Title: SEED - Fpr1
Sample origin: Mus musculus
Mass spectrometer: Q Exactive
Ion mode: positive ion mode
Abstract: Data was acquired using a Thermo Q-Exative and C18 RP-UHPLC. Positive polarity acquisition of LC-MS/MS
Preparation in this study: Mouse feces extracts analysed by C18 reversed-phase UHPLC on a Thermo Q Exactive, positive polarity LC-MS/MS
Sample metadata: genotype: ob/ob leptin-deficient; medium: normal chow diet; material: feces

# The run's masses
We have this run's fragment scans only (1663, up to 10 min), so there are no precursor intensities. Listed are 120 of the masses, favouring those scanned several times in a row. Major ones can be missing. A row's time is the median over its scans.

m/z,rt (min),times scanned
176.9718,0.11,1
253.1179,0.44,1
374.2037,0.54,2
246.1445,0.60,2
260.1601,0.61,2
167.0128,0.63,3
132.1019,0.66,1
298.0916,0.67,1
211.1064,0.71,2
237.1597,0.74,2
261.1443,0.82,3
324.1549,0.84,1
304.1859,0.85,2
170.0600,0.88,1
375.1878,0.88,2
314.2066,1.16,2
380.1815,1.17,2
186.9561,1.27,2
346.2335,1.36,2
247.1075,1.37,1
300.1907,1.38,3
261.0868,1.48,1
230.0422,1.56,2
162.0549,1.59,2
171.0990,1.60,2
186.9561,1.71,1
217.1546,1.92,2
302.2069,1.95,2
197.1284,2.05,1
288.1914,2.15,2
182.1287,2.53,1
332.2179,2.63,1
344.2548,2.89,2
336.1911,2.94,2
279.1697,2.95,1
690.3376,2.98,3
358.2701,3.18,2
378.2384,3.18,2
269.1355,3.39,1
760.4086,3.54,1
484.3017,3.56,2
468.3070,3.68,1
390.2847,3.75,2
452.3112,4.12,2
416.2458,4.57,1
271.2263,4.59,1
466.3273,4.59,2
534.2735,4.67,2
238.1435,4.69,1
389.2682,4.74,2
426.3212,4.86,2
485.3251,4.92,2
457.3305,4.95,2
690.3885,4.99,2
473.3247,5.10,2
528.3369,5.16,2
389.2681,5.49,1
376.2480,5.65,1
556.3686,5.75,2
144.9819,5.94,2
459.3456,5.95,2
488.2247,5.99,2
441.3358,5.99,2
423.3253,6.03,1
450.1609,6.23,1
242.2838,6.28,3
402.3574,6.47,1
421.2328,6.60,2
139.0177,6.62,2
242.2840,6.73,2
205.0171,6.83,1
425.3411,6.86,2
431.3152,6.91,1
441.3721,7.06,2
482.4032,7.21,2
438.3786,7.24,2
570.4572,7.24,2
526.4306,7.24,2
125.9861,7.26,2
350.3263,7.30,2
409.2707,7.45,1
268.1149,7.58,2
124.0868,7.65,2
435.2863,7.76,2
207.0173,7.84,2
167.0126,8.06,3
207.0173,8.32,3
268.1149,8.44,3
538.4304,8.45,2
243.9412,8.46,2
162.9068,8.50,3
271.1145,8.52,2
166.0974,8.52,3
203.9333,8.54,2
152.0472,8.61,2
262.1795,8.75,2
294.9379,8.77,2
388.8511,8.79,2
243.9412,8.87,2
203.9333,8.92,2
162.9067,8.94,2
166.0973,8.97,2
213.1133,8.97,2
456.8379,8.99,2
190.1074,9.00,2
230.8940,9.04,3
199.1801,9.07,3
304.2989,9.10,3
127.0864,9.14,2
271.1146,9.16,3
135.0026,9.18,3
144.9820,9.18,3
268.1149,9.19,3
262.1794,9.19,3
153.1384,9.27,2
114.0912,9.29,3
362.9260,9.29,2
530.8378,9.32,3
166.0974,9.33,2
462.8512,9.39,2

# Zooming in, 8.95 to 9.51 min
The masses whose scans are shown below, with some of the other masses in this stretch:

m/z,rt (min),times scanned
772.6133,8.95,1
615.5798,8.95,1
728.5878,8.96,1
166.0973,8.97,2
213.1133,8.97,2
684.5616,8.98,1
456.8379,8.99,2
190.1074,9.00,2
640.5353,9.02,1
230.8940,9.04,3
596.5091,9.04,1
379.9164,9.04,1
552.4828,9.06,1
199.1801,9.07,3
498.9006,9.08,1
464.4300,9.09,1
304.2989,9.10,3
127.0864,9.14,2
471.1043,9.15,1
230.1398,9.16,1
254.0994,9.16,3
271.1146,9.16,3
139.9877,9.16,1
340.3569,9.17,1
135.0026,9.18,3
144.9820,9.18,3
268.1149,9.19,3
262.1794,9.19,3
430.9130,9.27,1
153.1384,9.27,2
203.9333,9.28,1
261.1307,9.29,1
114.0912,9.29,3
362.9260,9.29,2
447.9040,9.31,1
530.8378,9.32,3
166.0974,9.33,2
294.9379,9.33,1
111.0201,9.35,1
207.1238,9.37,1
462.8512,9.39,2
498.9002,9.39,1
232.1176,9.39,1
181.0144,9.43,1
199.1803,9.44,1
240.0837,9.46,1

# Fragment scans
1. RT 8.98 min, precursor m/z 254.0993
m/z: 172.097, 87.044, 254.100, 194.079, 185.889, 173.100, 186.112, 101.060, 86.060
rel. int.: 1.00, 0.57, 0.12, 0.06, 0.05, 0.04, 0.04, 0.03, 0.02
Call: [M+Na]+ of C10H17NO5; best candidate, uncertain: 2-[acetyl(2-acetyloxyethyl)amino]ethyl acetate, CC(=O)OCCN(CCOC(C)=O)C(C)=O. Estimated probability 0.65. Likely class: Carboxylic acids and derivatives.
Candidates for C10H17NO5 [M+Na]+, with the chance of each:
  65% 2-[acetyl(2-acetyloxyethyl)amino]ethyl acetate, CC(=O)OCCN(CCOC(C)=O)C(C)=O
  35% none of these
Peak formulas, by exact mass:
  254.100: C10H17NNaO5+ (precursor)
  194.079: C8H13NNaO3+ loss of C2H4O2
  172.097: C8H14NO3+ loss of C2H3NaO2
  87.044: C4H7O2+

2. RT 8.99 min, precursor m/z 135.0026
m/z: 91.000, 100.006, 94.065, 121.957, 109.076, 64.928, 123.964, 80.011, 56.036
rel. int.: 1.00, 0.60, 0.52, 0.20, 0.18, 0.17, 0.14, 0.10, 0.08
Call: No formula scored well. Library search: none.

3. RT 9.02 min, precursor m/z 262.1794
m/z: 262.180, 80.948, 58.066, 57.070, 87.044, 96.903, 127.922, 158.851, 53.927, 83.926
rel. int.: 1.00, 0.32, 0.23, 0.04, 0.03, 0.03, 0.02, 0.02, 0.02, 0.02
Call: Tentative composition C16H24NO2+. A better scan would help confirm this.

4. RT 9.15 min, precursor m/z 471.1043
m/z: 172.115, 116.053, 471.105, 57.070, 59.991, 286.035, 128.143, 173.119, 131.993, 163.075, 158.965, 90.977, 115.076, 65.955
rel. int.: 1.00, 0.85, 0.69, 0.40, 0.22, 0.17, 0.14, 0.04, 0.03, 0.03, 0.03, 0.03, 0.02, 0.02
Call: Likely aluminium adduct ion: AlC17H25O12Na+. Estimated probability 0.61.

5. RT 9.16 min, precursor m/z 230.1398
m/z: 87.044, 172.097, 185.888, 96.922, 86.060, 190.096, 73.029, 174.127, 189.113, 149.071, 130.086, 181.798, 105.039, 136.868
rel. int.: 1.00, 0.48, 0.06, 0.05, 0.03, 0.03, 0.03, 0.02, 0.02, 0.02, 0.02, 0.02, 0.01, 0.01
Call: Tentative composition C12H16N5+. The call may need more than this one scan. Some main peaks are unassigned, so the spectrum may be mixed.

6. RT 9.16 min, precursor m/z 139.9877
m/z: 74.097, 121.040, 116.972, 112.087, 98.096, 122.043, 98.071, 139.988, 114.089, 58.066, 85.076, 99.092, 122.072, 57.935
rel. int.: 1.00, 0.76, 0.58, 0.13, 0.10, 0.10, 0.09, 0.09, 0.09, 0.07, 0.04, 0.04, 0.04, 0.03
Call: No formula scored well. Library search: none.

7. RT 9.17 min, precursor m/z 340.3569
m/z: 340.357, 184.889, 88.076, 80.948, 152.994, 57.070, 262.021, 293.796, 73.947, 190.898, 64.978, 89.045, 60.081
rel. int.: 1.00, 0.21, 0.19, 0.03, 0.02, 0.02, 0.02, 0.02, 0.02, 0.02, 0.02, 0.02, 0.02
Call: Likely formula C22H45NO ([M+H]+, ion C22H46NO+).

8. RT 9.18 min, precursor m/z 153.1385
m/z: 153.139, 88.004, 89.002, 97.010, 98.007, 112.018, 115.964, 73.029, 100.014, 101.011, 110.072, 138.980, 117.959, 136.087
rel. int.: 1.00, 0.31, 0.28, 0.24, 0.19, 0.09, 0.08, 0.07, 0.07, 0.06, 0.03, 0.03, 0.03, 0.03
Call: Tentative composition C9H17N2+. This ion alone may not settle the call.

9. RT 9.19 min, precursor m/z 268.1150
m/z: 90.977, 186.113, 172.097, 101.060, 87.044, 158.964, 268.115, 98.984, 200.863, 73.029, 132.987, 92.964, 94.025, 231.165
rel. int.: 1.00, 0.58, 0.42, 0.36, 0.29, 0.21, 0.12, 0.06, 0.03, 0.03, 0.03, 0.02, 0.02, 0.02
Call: Fragments with one fitting formula: 172.097 C8H14NO3+, 101.060 C5H9O2+, 87.044 C4H7O2+. No formula scored well. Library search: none.

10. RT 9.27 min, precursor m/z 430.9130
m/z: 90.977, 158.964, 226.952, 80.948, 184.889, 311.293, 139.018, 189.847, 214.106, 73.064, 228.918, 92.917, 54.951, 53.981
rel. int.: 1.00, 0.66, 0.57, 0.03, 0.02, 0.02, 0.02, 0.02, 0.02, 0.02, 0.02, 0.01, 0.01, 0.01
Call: Reads as salt cluster ion. Estimated probability 0.84.

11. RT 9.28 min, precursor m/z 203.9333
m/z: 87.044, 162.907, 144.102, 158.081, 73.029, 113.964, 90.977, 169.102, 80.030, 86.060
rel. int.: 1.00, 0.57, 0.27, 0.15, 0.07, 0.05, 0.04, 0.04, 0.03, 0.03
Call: No formula scored well. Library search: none.

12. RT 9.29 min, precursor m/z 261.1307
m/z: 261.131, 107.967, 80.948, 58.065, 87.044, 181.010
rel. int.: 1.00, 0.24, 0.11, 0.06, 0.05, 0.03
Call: Tentative composition C10H22NaO6+. This ion alone may not settle the call.

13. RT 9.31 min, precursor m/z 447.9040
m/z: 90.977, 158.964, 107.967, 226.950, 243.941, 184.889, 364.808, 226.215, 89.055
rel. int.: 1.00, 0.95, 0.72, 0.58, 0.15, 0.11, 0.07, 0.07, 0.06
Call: Reads as inorganic or metal-containing ion. Estimated probability 0.80.

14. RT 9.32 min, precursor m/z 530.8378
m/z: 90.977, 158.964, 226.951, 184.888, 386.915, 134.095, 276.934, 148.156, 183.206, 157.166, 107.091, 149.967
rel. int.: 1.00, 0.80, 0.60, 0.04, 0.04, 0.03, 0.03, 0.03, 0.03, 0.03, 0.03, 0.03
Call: Likely salt cluster ion: C5H9O12Cl2Na7K+. Estimated probability 0.85.

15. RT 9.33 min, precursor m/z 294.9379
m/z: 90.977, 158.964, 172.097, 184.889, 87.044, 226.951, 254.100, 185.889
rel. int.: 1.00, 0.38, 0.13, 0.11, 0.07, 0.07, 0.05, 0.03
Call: Reads as salt cluster ion. Estimated probability 0.80.

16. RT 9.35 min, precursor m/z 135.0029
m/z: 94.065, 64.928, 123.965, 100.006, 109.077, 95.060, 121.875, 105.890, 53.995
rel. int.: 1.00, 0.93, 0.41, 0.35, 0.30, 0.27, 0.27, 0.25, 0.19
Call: No formula scored well. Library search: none.

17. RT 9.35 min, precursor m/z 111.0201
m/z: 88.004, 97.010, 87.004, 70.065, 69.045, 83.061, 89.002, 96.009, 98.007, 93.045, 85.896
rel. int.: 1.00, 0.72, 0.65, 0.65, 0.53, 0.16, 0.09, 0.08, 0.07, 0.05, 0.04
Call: No formula scored well. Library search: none.

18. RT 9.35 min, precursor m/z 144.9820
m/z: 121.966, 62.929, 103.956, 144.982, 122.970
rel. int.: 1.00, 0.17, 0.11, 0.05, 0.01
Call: Reads as inorganic or metal-containing ion. Estimated probability 0.80.

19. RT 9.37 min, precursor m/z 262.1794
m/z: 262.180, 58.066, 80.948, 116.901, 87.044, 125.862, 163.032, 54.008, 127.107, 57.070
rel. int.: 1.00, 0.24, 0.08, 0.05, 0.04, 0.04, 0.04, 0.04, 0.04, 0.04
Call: Tentative composition C16H24NO2+. Estimated probability 0.77.
Peak formulas, by exact mass:
  262.180: C16H24NO2+ (precursor)
  87.044: C4H7O2+
  58.066: C3H8N+
  57.070: C4H9+

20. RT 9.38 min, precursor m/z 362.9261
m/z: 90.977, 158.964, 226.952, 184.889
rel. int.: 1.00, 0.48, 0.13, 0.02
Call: Reads as salt cluster ion. Estimated probability 0.94.

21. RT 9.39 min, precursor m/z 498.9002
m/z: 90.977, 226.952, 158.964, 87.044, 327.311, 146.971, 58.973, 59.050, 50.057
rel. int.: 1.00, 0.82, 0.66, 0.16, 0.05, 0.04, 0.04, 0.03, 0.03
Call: Reads as salt cluster ion. Estimated probability 0.96.

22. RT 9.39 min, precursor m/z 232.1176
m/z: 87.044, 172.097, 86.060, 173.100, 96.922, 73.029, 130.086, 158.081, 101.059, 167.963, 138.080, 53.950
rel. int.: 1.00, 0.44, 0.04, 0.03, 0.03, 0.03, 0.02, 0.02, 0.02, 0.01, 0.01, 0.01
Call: [M+H]+ of C10H17NO5; best candidate, uncertain: 2-[acetyl(2-acetyloxyethyl)amino]ethyl acetate, CC(=O)OCCN(CCOC(C)=O)C(C)=O. Estimated probability 0.52. Likely class: Carboxylic acids and derivatives.
Candidates for C10H17NO5 [M+H]+, with the chance of each:
  52% 2-[acetyl(2-acetyloxyethyl)amino]ethyl acetate, CC(=O)OCCN(CCOC(C)=O)C(C)=O
  48% none of these
Peak formulas, by exact mass:
  172.097: C8H14NO3+ loss of C2H4O2
  87.044: C4H7O2+

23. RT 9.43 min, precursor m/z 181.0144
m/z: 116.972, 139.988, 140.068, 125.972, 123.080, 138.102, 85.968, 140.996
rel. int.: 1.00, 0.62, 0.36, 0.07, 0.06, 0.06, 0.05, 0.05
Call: Reads as inorganic or metal-containing ion. Estimated probability 0.80.

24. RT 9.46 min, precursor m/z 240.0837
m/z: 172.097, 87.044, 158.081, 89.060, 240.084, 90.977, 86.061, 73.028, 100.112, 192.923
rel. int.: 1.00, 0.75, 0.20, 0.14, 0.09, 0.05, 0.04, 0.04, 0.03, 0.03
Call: Tentative composition C9H15NNaO5+. This ion alone may not settle the call. Estimated probability 0.87.
Peak formulas, by exact mass:
  240.084: C9H15NNaO5+ (precursor)
  172.097: C8H14NO3+ loss of CHNaO2
  158.081: C7H12NO3+ loss of C2H3NaO2
  89.060: C4H9O2+
  87.044: C4H7O2+
  86.061: C4H8NO+
  73.028: C3H5O2+

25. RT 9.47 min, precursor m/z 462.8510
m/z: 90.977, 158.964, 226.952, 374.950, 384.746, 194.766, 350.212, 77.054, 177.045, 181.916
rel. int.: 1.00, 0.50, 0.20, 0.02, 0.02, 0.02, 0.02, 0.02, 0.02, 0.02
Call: Likely salt cluster ion: C4H8O10Cl2Na6K+. Estimated probability 0.87.

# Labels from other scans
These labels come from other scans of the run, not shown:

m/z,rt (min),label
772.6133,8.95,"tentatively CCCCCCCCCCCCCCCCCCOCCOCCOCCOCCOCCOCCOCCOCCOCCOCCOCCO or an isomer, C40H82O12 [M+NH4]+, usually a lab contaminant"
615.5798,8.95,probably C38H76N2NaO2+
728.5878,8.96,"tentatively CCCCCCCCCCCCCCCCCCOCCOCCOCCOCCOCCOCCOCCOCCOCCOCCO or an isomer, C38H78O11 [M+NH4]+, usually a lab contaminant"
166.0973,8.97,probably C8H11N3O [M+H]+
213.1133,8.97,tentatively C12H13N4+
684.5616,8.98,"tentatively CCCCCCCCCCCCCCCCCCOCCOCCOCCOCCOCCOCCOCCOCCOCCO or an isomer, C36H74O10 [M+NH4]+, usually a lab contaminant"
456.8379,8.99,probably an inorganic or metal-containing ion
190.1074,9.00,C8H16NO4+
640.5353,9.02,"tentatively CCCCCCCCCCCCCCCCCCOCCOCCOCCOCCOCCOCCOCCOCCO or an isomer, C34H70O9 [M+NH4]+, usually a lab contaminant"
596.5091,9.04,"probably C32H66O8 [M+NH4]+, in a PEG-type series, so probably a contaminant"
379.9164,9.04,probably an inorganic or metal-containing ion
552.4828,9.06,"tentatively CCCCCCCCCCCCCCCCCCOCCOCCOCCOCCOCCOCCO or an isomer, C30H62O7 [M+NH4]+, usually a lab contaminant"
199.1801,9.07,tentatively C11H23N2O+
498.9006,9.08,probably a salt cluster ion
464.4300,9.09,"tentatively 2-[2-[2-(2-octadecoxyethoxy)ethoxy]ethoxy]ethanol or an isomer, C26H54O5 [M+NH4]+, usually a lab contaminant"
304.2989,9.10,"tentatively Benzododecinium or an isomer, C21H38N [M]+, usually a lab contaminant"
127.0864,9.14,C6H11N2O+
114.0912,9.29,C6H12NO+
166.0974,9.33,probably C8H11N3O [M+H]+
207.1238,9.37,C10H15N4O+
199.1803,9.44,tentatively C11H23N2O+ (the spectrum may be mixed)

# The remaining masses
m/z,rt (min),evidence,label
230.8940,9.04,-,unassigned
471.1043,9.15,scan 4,probably an aluminium adduct ion
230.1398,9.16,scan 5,tentatively C12H16N5+ (the spectrum may be mixed)
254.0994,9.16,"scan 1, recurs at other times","tentatively 2-[acetyl(2-acetyloxyethyl)amino]ethyl acetate, C10H17NO5 [M+Na]+, usually a lab contaminant (perhaps background, or a peak's tail)"
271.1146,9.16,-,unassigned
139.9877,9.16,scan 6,unassigned
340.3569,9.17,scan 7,probably C22H45NO [M+H]+
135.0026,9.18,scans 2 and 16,unassigned
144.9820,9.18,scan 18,probably an inorganic or metal-containing ion
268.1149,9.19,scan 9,unassigned
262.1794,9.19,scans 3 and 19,tentatively C16H24NO2+
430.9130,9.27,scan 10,probably a salt cluster ion
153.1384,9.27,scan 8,tentatively C9H17N2+
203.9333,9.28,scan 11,unassigned
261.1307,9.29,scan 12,tentatively C10H22NaO6+
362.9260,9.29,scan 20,probably a salt cluster ion
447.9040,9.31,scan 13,probably an inorganic or metal-containing ion
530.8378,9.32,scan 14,probably a salt cluster ion
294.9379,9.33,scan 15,probably a salt cluster ion
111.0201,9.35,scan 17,unassigned
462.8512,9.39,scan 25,probably a salt cluster ion
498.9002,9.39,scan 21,probably a salt cluster ion
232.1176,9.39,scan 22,"tentatively 2-[acetyl(2-acetyloxyethyl)amino]ethyl acetate, C10H17NO5 [M+H]+, usually a lab contaminant"
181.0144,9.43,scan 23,probably an inorganic or metal-containing ion
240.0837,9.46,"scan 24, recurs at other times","tentatively C9H15NNaO5+ (perhaps background, or a peak's tail)"